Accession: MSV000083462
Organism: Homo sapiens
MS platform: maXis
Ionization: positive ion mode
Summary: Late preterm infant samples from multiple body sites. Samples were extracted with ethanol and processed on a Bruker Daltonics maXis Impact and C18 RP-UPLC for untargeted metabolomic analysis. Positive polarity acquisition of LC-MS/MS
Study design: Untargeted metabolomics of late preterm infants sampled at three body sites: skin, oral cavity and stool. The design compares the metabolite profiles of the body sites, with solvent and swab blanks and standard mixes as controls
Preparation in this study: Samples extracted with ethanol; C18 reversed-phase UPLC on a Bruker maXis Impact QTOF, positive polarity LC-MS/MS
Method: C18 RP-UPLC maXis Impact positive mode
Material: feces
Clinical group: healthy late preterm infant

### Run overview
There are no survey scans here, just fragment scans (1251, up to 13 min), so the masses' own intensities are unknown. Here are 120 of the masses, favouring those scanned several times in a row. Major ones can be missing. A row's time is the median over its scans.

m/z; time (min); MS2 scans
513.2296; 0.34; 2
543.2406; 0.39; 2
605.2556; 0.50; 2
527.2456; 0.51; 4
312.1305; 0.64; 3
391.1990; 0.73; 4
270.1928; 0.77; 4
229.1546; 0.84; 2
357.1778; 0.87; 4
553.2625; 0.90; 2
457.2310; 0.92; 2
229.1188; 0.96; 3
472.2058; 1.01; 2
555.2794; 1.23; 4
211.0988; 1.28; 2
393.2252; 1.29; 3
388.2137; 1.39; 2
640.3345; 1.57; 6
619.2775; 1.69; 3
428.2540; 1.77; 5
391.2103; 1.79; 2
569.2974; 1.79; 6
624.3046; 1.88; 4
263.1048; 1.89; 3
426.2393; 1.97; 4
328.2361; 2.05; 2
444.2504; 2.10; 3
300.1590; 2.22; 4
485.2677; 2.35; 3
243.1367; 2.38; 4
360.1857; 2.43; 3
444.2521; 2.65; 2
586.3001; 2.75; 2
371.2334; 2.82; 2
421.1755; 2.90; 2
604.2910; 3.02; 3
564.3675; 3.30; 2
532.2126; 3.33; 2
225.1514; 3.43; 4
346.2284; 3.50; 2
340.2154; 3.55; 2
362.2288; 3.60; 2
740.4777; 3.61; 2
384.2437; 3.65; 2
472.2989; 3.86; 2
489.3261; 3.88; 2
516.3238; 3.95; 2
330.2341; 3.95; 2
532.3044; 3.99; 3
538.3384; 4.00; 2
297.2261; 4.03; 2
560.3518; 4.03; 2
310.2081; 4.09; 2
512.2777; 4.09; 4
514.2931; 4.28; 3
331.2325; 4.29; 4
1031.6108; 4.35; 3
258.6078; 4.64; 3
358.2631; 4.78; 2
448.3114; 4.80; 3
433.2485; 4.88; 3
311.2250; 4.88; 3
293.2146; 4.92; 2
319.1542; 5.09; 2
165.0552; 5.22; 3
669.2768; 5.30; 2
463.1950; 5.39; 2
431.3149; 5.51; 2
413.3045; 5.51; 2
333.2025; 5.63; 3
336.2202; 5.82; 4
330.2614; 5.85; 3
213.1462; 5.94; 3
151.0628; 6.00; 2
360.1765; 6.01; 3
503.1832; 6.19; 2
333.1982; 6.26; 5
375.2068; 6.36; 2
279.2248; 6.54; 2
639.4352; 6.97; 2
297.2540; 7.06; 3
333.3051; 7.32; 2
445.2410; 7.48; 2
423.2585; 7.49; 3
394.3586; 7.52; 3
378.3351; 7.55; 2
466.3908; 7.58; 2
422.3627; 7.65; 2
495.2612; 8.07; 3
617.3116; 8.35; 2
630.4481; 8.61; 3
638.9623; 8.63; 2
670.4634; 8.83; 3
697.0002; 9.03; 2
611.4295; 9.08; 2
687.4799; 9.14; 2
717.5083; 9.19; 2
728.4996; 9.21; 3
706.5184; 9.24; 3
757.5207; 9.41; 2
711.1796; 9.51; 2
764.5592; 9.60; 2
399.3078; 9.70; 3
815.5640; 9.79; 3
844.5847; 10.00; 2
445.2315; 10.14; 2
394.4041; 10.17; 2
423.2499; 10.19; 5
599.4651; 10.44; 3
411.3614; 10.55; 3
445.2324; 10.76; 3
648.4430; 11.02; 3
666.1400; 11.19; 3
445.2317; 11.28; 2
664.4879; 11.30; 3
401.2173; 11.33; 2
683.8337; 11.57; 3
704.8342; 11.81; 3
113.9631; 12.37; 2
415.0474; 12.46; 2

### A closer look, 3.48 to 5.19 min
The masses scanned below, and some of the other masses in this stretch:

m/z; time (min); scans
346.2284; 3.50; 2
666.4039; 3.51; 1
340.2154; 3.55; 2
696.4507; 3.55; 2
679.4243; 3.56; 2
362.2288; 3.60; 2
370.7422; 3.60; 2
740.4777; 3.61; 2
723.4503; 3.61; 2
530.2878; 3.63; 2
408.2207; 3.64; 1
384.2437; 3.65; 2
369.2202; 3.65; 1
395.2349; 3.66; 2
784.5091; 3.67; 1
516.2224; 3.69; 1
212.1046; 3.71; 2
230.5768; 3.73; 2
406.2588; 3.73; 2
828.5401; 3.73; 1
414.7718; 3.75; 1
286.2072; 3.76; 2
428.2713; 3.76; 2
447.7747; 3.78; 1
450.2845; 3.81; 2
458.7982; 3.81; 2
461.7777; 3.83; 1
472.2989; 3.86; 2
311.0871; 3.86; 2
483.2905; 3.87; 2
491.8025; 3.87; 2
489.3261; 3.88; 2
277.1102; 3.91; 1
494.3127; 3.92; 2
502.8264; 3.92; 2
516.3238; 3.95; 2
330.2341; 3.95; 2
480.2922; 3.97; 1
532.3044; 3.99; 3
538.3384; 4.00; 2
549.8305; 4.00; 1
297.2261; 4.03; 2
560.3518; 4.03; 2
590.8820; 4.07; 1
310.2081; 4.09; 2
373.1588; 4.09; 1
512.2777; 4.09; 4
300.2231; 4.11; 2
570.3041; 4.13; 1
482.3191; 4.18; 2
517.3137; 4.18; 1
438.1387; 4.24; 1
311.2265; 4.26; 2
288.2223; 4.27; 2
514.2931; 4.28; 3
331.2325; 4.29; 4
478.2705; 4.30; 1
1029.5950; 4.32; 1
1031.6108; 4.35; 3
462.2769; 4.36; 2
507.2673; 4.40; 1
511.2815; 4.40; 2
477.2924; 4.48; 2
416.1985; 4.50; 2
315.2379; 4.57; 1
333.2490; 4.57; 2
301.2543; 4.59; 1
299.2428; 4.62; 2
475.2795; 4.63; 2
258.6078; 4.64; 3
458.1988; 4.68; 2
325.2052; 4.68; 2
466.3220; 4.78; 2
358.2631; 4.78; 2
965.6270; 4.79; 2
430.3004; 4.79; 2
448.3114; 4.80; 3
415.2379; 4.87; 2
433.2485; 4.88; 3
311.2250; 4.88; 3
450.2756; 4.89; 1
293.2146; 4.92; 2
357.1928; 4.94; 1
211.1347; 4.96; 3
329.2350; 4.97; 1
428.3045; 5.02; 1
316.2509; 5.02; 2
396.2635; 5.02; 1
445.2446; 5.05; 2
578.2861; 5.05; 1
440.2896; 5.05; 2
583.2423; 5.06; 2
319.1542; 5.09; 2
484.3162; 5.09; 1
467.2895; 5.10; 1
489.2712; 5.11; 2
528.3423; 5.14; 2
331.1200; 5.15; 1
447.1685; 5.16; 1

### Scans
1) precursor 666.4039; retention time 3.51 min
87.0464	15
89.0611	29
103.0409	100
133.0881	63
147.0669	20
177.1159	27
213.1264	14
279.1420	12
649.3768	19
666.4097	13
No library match. Formula candidates: C32H60NO13+ 0.24; C39H56NO8+ 0.21. Precursor loses NH3 to 649.3768. By mass alone: 89.0611 C4H9O2+. Often a marker: 89.0611 (polyethylene glycol unit); isomers are possible.

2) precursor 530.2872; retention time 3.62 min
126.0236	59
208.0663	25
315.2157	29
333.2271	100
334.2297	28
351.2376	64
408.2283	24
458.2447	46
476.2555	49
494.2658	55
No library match. Formula: undetermined. Precursor loses 2 H2O to 494.2658, 3 H2O to 476.2555.

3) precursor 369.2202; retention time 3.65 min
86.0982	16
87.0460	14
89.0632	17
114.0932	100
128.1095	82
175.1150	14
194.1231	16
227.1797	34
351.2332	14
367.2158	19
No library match. Formula: undetermined. By mass alone: 114.0932 C6H12NO+, 86.0982 C5H12N+. Often a marker: 86.0982 (leucine or isoleucine immonium); isomers are possible.

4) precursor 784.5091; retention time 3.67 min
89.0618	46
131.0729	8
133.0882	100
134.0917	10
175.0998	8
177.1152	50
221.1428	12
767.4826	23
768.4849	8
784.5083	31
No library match. Formula: undetermined. Precursor loses NH3 to 767.4826.

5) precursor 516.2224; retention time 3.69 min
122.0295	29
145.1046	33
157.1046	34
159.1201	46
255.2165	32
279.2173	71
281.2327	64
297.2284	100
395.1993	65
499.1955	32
Best ion formula, uncertain: C25H35NNaO9+. This ion alone may not settle the call.

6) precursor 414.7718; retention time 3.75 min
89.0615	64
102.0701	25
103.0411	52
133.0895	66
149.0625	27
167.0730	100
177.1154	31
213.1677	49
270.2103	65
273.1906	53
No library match. Formula: undetermined. By mass alone: 89.0615 C4H9O2+. Often a marker: 89.0615 (polyethylene glycol unit); isomers are possible.

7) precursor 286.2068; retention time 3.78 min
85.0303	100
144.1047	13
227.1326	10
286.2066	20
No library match. Formula: undetermined. Precursor loses C3H9N to 227.1326. By mass alone: 85.0303 C4H5O2+.

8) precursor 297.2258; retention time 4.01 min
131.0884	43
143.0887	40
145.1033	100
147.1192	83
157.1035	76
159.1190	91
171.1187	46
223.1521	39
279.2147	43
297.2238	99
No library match. Formula candidates: C18H33OS+ 0.28. Precursor loses H2O to 279.2147.

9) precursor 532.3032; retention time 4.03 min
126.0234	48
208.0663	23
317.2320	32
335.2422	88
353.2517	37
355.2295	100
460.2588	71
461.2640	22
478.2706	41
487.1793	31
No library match. Formula: undetermined. Precursor loses 3 H2O to 478.2706.

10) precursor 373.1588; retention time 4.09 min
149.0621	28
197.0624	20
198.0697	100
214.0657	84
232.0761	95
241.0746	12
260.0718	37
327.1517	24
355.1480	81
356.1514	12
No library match. Formula candidates: C20H22FN2O4+ 0.48. Precursor loses H2O to 355.1480, CH2O2 to 327.1517.

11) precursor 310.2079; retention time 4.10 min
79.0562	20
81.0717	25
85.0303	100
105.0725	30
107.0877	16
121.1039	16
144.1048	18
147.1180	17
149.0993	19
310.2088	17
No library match. Formula: undetermined. By mass alone: 81.0717 C6H9+.

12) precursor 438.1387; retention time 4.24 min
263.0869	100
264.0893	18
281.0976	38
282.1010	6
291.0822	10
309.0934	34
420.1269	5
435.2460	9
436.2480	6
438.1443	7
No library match. Formula candidates: C24H24NO5S+ 0.27. Precursor loses C5H7NO3 to 309.0934.

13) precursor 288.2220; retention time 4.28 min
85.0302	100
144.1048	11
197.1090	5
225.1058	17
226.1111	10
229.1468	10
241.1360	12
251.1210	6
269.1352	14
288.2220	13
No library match. Formula: undetermined. Precursor loses C3H9N to 229.1468. By mass alone: 85.0302 C4H5O2+.

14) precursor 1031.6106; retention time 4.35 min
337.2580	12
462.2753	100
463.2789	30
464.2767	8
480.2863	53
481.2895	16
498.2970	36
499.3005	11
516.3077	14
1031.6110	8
Best ion formula, uncertain: C52H93N2O14P2+. This ion alone may not settle the call. Estimated probability 0.58.

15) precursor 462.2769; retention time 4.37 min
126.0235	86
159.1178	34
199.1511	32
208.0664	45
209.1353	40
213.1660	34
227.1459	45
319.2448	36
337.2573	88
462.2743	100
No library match. Formula: undetermined.

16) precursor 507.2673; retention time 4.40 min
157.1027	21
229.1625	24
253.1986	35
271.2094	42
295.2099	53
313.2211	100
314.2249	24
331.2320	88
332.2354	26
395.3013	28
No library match. Formula: undetermined. Precursor loses C6H8O6 to 331.2320.

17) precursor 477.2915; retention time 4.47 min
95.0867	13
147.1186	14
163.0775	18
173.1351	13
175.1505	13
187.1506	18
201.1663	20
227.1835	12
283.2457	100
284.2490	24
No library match. Formula: undetermined. By mass alone: 95.0867 C7H11+.

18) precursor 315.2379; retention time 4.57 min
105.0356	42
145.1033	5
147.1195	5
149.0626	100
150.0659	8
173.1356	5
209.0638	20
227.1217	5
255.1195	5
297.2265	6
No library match. Formula candidates: C18H35O2S+ 0.45.

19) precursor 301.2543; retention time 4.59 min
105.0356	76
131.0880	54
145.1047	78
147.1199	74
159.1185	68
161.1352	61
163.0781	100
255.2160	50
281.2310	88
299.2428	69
Best ion formula, uncertain: C21H33O+. Much of the strong signal is not assigned to this ion.

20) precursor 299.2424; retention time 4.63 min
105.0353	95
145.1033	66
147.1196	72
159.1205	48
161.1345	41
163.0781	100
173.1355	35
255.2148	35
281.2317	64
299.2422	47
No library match. Formula: undetermined. Precursor loses H2O to 281.2317.

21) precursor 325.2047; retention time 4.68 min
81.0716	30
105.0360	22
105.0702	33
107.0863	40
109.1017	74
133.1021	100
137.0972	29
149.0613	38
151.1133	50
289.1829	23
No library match. Formula candidates: C15H33O5S+ 0.64; C18H29O5+ 0.36. Top candidate: [M+H]+ of C15H32O5S. Under C15H33O5S+: assigned product ions: 289.1829 C15H29O3S+, 151.1133 C10H15O+, 137.0972 C9H13O+, 133.1021 C10H13+, 109.1017 C8H13+, 107.0863 C8H11+, 105.0702 C8H9+, 105.0360 C4H9OS+, 81.0716 C6H9+. Precursor loses 2 H2O to 289.1829.

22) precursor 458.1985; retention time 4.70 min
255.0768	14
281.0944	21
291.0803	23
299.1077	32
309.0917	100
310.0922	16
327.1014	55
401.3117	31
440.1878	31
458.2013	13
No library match. Formula candidates: C20H32N3O7S+ 0.08. Precursor loses H2O to 440.1878.

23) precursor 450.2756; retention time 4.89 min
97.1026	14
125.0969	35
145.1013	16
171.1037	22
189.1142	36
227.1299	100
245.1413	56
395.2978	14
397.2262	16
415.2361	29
Composition C21H40NO9+; not identified further. Estimated probability 0.92. Likely class: Glycerolipids. This scan alone may not settle the call.
Assigned peaks: 415.2361: C21H35O8+; 397.2262: C21H33O7+; 145.1013: C11H13+; 125.0969: C8H13O+; 97.1026: C7H13+

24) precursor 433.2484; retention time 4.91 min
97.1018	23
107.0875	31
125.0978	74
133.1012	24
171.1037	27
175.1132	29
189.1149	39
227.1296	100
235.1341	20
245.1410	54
Likely magnesium adduct ion: MgC18H39N3O5S+. Estimated probability 0.54.

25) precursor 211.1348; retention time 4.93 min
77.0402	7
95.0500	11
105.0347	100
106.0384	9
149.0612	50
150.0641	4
Ion C12H19O3+, likely [M+H]+ of C12H18O3; structure open. This scan alone may not settle the call. Estimated probability 0.72.
Assigned peaks: 149.0612: C9H9O2+; 105.0347: C7H5O+; 95.0500: C6H7O+; 77.0402: C6H5+

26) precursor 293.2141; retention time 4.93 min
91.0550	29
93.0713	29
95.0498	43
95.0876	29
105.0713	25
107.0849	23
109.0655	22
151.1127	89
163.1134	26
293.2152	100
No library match. Formula candidates: C18H29O3+ 0.61. Under C18H29O3+: assigned ions: 163.1134 C11H15O+, 151.1127 C10H15O+, 109.0655 C7H9O+, 107.0849 C8H11+, 105.0713 C8H9+, 95.0498 C6H7O+, 93.0713 C7H9+, 91.0550 C7H7+.

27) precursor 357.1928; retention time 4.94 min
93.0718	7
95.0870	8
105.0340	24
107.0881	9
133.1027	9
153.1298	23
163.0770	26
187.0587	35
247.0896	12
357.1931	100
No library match. Formula: undetermined. By mass alone: 95.0870 C7H11+.

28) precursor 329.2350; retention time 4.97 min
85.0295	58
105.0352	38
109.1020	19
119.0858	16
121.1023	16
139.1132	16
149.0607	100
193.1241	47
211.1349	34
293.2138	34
A weak lead: FA 18:2;O3, C18H32O5, [M+H]+. Estimated probability 0.57.
Assigned peaks: 293.2138: C18H29O3+; 211.1349: C12H19O3+; 149.0607: C9H9O2+; 139.1132: C9H15O+; 121.1023: C9H13+; 119.0858: C9H11+; 109.1020: C8H13+; 105.0352: C7H5O+; 85.0295: C4H5O2+

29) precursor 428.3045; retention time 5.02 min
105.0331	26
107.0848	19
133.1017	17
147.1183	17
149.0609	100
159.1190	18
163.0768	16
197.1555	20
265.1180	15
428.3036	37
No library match. Formula: undetermined.

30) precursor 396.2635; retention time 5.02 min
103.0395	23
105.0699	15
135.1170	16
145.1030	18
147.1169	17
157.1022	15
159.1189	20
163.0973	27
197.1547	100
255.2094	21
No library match. Formula candidates: C24H34N3O2+ 0.23.

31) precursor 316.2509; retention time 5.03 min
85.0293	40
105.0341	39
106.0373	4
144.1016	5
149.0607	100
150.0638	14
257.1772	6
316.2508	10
Best ion formula, uncertain: C17H34NO4+. Estimated probability 0.69.
Assigned peaks: 316.2508: precursor; 257.1772: C14H25O4+; 149.0607: C9H9O2+; 144.1016: C7H14NO2+; 105.0341: C7H5O+; 85.0293: C4H5O2+

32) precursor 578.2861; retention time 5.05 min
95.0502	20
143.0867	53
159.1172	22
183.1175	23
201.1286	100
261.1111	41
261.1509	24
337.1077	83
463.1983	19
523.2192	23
Best ion formula, uncertain: C26H44NO13+. This scan alone may not settle the call. Estimated probability 0.58.
Assigned peaks: 463.1983: C24H31O9+; 261.1111: C15H17O4+; 201.1286: C14H17O+; 183.1175: C14H15+; 159.1172: C12H15+; 143.0867: C11H11+; 95.0502: C6H7O+

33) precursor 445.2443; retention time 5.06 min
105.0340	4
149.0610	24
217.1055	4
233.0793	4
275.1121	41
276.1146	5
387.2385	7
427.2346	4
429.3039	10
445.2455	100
Best ion formula, uncertain: C20H38NaO9+. This ion alone may not settle the call. Estimated probability 0.50.
Assigned peaks: 445.2455: precursor; 427.2346: C20H36NaO8+; 149.0610: C9H9O2+; 105.0340: C7H5O+

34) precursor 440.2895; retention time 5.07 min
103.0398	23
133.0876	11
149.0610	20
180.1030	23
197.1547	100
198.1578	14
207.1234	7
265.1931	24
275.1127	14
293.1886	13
Best ion formula, uncertain: C20H42NO9+. This scan alone may not settle the call. Estimated probability 0.70.
Assigned peaks: 207.1234: C9H19O5+; 197.1547: C12H21O2+; 180.1030: C10H14NO2+; 149.0610: C9H9O2+; 133.0876: C6H13O3+; 103.0398: C4H7O3+

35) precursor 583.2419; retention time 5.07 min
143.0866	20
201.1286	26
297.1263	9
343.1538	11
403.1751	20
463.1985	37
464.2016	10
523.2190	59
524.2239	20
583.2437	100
Best ion formula, uncertain: C28H39O13+. This scan alone may not settle the call. Estimated probability 0.76.
Assigned peaks: 583.2437: precursor; 523.2190: C26H35O11+; 463.1985: C24H31O9+; 403.1751: C22H27O7+; 343.1538: C20H23O5+; 297.1263: C22H17O+; 201.1286: C14H17O+; 143.0866: C11H11+

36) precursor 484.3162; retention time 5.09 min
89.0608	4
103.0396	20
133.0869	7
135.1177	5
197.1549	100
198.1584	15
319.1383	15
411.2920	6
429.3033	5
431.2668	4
Ion C22H46NO10+, likely [M+NH4]+ of C22H42O10; structure open. This scan alone may not settle the call. Estimated probability 0.76.
Assigned peaks: 431.2668: C22H39O8+; 411.2920: C20H43O8+; 197.1549: C12H21O2+; 135.1177: C10H15+; 133.0869: C6H13O3+; 103.0396: C4H7O3+; 89.0608: C4H9O2+

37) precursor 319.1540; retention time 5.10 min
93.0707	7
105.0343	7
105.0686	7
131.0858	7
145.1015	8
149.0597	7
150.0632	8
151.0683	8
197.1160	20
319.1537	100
Ion C16H24NaO5+, likely [M+Na]+ of C16H24O5; structure open. This scan alone may not settle the call. Estimated probability 0.83.
Structure candidates for C16H24O5 [M+Na]+, most likely first: 2-[2-(2-propoxyethoxy)ethoxy]ethyl benzoate, CCCOCCOCCOCCOC(=O)c1ccccc1 (in silico): 0.11; 2-[2-(2-propan-2-yloxyethoxy)ethoxy]ethyl benzoate, CC(C)OCCOCCOCCOC(=O)c1ccccc1: 0.10; not listed: 0.79
Assigned peaks: 319.1537: precursor; 149.0597: C9H9O2+; 145.1015: C11H13+; 131.0858: C10H11+; 105.0343: C7H5O+; 93.0707: C7H9+

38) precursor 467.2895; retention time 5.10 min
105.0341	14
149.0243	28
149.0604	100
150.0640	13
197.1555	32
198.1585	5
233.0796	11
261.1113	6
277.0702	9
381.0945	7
Best ion formula, uncertain: C22H43O10+. This ion alone may not settle the call. Estimated probability 0.71.
Assigned peaks: 233.0796: C13H13O4+; 197.1555: C12H21O2+; 149.0604: C9H9O2+; 149.0243: C8H5O3+; 105.0341: C7H5O+

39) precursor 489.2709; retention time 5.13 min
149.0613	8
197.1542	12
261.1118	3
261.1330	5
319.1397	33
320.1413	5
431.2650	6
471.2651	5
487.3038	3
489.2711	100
Comes out with scan 36, and the two masses fit one molecule, C22H42O10, as [M+NH4]+ there and [M+Na]+ here. That would make the ion C22H42NaO10+.
Assigned peaks: 489.2711: precursor; 197.1542: C12H21O2+; 149.0613: C9H9O2+

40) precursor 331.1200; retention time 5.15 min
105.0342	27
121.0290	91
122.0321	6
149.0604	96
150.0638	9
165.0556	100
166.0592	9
Ion C18H19O6+, likely [M+H]+ of C18H18O6; structure open. This scan alone may not settle the call. Estimated probability 0.91.
Structure candidates for C18H18O6 [M+H]+, most likely first: O=C(OCCOCCOC(=O)c1ccc(O)cc1)c1ccccc1 (in silico): 0.15; O=C(OCCOCCOC(=O)c1ccccc1O)c1ccccc1 (in silico): 0.06; not listed: 0.79
Assigned peaks: 165.0556: C9H9O3+; 149.0604: C9H9O2+; 121.0290: C7H5O2+; 105.0342: C7H5O+

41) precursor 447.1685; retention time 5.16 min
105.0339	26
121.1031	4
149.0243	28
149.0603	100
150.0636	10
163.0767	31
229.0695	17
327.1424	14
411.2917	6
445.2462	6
Best ion formula, uncertain: C23H27O9+. Estimated probability 0.61.
Structure candidates for C23H26O9 [M+H]+, most likely first: O=C(OCCOCCOCCOCCOC(=O)c1ccccc1C(=O)O)c1ccccc1 (in silico): 0.15; not listed: 0.85
Assigned peaks: 327.1424: C16H23O7+; 229.0695: C10H13O6+; 163.0767: C10H11O2+; 149.0603: C9H9O2+; 149.0243: C8H5O3+; 121.1031: C9H13+; 105.0339: C7H5O+

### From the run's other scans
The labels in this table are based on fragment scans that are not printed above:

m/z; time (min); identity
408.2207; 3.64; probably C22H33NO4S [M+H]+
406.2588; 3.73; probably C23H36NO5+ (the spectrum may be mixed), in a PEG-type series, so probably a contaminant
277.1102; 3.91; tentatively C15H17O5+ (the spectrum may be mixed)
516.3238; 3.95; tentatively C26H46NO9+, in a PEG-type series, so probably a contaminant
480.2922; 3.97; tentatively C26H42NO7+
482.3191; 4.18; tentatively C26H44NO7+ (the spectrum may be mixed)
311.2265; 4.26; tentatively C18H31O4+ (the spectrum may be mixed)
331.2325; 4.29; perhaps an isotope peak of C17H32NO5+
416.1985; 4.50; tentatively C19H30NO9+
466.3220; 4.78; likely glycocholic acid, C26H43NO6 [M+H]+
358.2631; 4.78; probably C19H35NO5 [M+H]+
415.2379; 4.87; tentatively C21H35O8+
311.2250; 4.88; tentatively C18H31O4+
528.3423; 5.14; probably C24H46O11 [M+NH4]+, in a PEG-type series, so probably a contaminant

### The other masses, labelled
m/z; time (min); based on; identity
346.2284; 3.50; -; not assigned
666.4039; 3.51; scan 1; not assigned
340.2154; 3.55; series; likely a PEG-type polymer or detergent, one of a series 44.026 Da apart in neutral mass
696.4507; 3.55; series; likely a PEG-type polymer or detergent, one of a series 44.026 Da apart in neutral mass
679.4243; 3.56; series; likely a PEG-type polymer or detergent, one of a series 44.026 Da apart in neutral mass
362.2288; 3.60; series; likely a PEG-type polymer or detergent, one of a series 44.026 Da apart in neutral mass
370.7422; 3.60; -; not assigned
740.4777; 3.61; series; likely a PEG-type polymer or detergent, one of a series 44.026 Da apart in neutral mass
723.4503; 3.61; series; likely a PEG-type polymer or detergent, one of a series 44.026 Da apart in neutral mass
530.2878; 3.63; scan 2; not assigned
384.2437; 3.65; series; likely a PEG-type polymer or detergent, one of a series 44.026 Da apart in neutral mass
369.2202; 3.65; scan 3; not assigned
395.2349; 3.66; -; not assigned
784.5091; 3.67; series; likely a PEG-type polymer or detergent, one of a series 44.026 Da apart in neutral mass
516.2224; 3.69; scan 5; tentatively C25H35NNaO9+
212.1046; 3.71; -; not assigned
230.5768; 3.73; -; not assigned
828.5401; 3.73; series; likely a PEG-type polymer or detergent, one of a series 44.026 Da apart in neutral mass
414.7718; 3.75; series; likely a PEG-type polymer or detergent, one of a series 44.026 Da apart in neutral mass
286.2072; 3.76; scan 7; not assigned
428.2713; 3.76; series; likely a PEG-type polymer or detergent, one of a series 44.026 Da apart in neutral mass
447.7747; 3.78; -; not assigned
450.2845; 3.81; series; likely a PEG-type polymer or detergent, one of a series 44.026 Da apart in neutral mass
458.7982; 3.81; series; likely a PEG-type polymer or detergent, one of a series 44.026 Da apart in neutral mass
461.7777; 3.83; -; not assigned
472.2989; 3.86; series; likely a PEG-type polymer or detergent, one of a series 44.026 Da apart in neutral mass
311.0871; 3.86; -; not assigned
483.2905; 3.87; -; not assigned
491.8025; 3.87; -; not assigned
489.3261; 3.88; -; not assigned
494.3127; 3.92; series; likely a PEG-type polymer or detergent, one of a series 44.026 Da apart in neutral mass
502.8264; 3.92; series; likely a PEG-type polymer or detergent, one of a series 44.026 Da apart in neutral mass
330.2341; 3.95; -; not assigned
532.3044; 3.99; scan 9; not assigned
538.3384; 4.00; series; likely a PEG-type polymer or detergent, one of a series 44.026 Da apart in neutral mass
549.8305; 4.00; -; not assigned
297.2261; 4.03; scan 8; not assigned
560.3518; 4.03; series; likely a PEG-type polymer or detergent, one of a series 44.026 Da apart in neutral mass
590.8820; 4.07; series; likely a PEG-type polymer or detergent, one of a series 44.026 Da apart in neutral mass
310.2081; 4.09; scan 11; not assigned
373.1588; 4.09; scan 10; not assigned
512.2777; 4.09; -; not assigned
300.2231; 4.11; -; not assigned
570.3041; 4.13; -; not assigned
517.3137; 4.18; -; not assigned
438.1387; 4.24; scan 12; not assigned
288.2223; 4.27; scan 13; not assigned
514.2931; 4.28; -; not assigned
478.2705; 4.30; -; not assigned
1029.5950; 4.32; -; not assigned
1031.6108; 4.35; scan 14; tentatively C52H93N2O14P2+
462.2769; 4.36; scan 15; not assigned
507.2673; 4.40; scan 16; not assigned
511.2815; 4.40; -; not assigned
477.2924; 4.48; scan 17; not assigned
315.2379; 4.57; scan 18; not assigned
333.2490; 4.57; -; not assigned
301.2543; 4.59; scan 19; tentatively C21H33O+ (the spectrum may be mixed)
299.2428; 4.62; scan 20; not assigned
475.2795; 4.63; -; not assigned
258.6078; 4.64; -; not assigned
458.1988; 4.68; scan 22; not assigned
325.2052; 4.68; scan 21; not assigned
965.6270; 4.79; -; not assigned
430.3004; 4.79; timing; probably [M+H-2H2O]+ of the molecule that gives 466.3220 (likely glycocholic acid)
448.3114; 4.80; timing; probably [M+H-H2O]+ of the molecule that gives 466.3220 (likely glycocholic acid)
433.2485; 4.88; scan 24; probably a magnesium adduct ion
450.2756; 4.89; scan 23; probably C21H40NO9+
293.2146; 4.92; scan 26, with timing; probably [M+H-2H2O]+ of the molecule that gives 329.2350 (tentatively FA 18:2;O3)
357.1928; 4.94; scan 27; not assigned
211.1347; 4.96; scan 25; probably C12H18O3 [M+H]+
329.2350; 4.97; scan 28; tentatively FA 18:2;O3, C18H32O5 [M+H]+
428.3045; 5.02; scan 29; not assigned
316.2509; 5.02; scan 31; tentatively C17H34NO4+
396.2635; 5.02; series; likely a PEG-type polymer or detergent, one of a series 44.026 Da apart in neutral mass
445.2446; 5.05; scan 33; tentatively C20H38NaO9+
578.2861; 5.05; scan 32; tentatively C26H44NO13+
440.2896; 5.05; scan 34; tentatively C20H42NO9+, in a PEG-type series, so probably a contaminant
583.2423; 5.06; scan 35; tentatively C28H39O13+
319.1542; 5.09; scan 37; probably C16H24O5 [M+Na]+
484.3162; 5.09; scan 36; probably C22H42O10 [M+NH4]+, in a PEG-type series, so probably a contaminant
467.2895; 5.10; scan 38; tentatively C22H43O10+
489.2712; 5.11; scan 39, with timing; probably [M+Na]+ of the molecule that gives 484.3162 (C22H42O10), in a PEG-type series, so probably a contaminant
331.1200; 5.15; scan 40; probably C18H18O6 [M+H]+
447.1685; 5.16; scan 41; tentatively C23H27O9+

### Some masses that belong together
- At 4.78 min, 3 masses probably come from one molecule, likely glycocholic acid (C26H43NO6): 466.3220 [M+H]+, 448.3114 [M+H-H2O]+ and 430.3004 [M+H-2H2O]+.
- At 4.97 min, 2 masses probably come from one molecule, tentatively FA 18:2;O3 (C18H32O5): 329.2350 [M+H]+ and 293.2146 [M+H-2H2O]+.
- At 5.09 min, 2 masses probably come from one molecule, C22H42O10, in a PEG-type series, so probably a contaminant: 484.3162 [M+NH4]+ and 489.2712 [M+Na]+.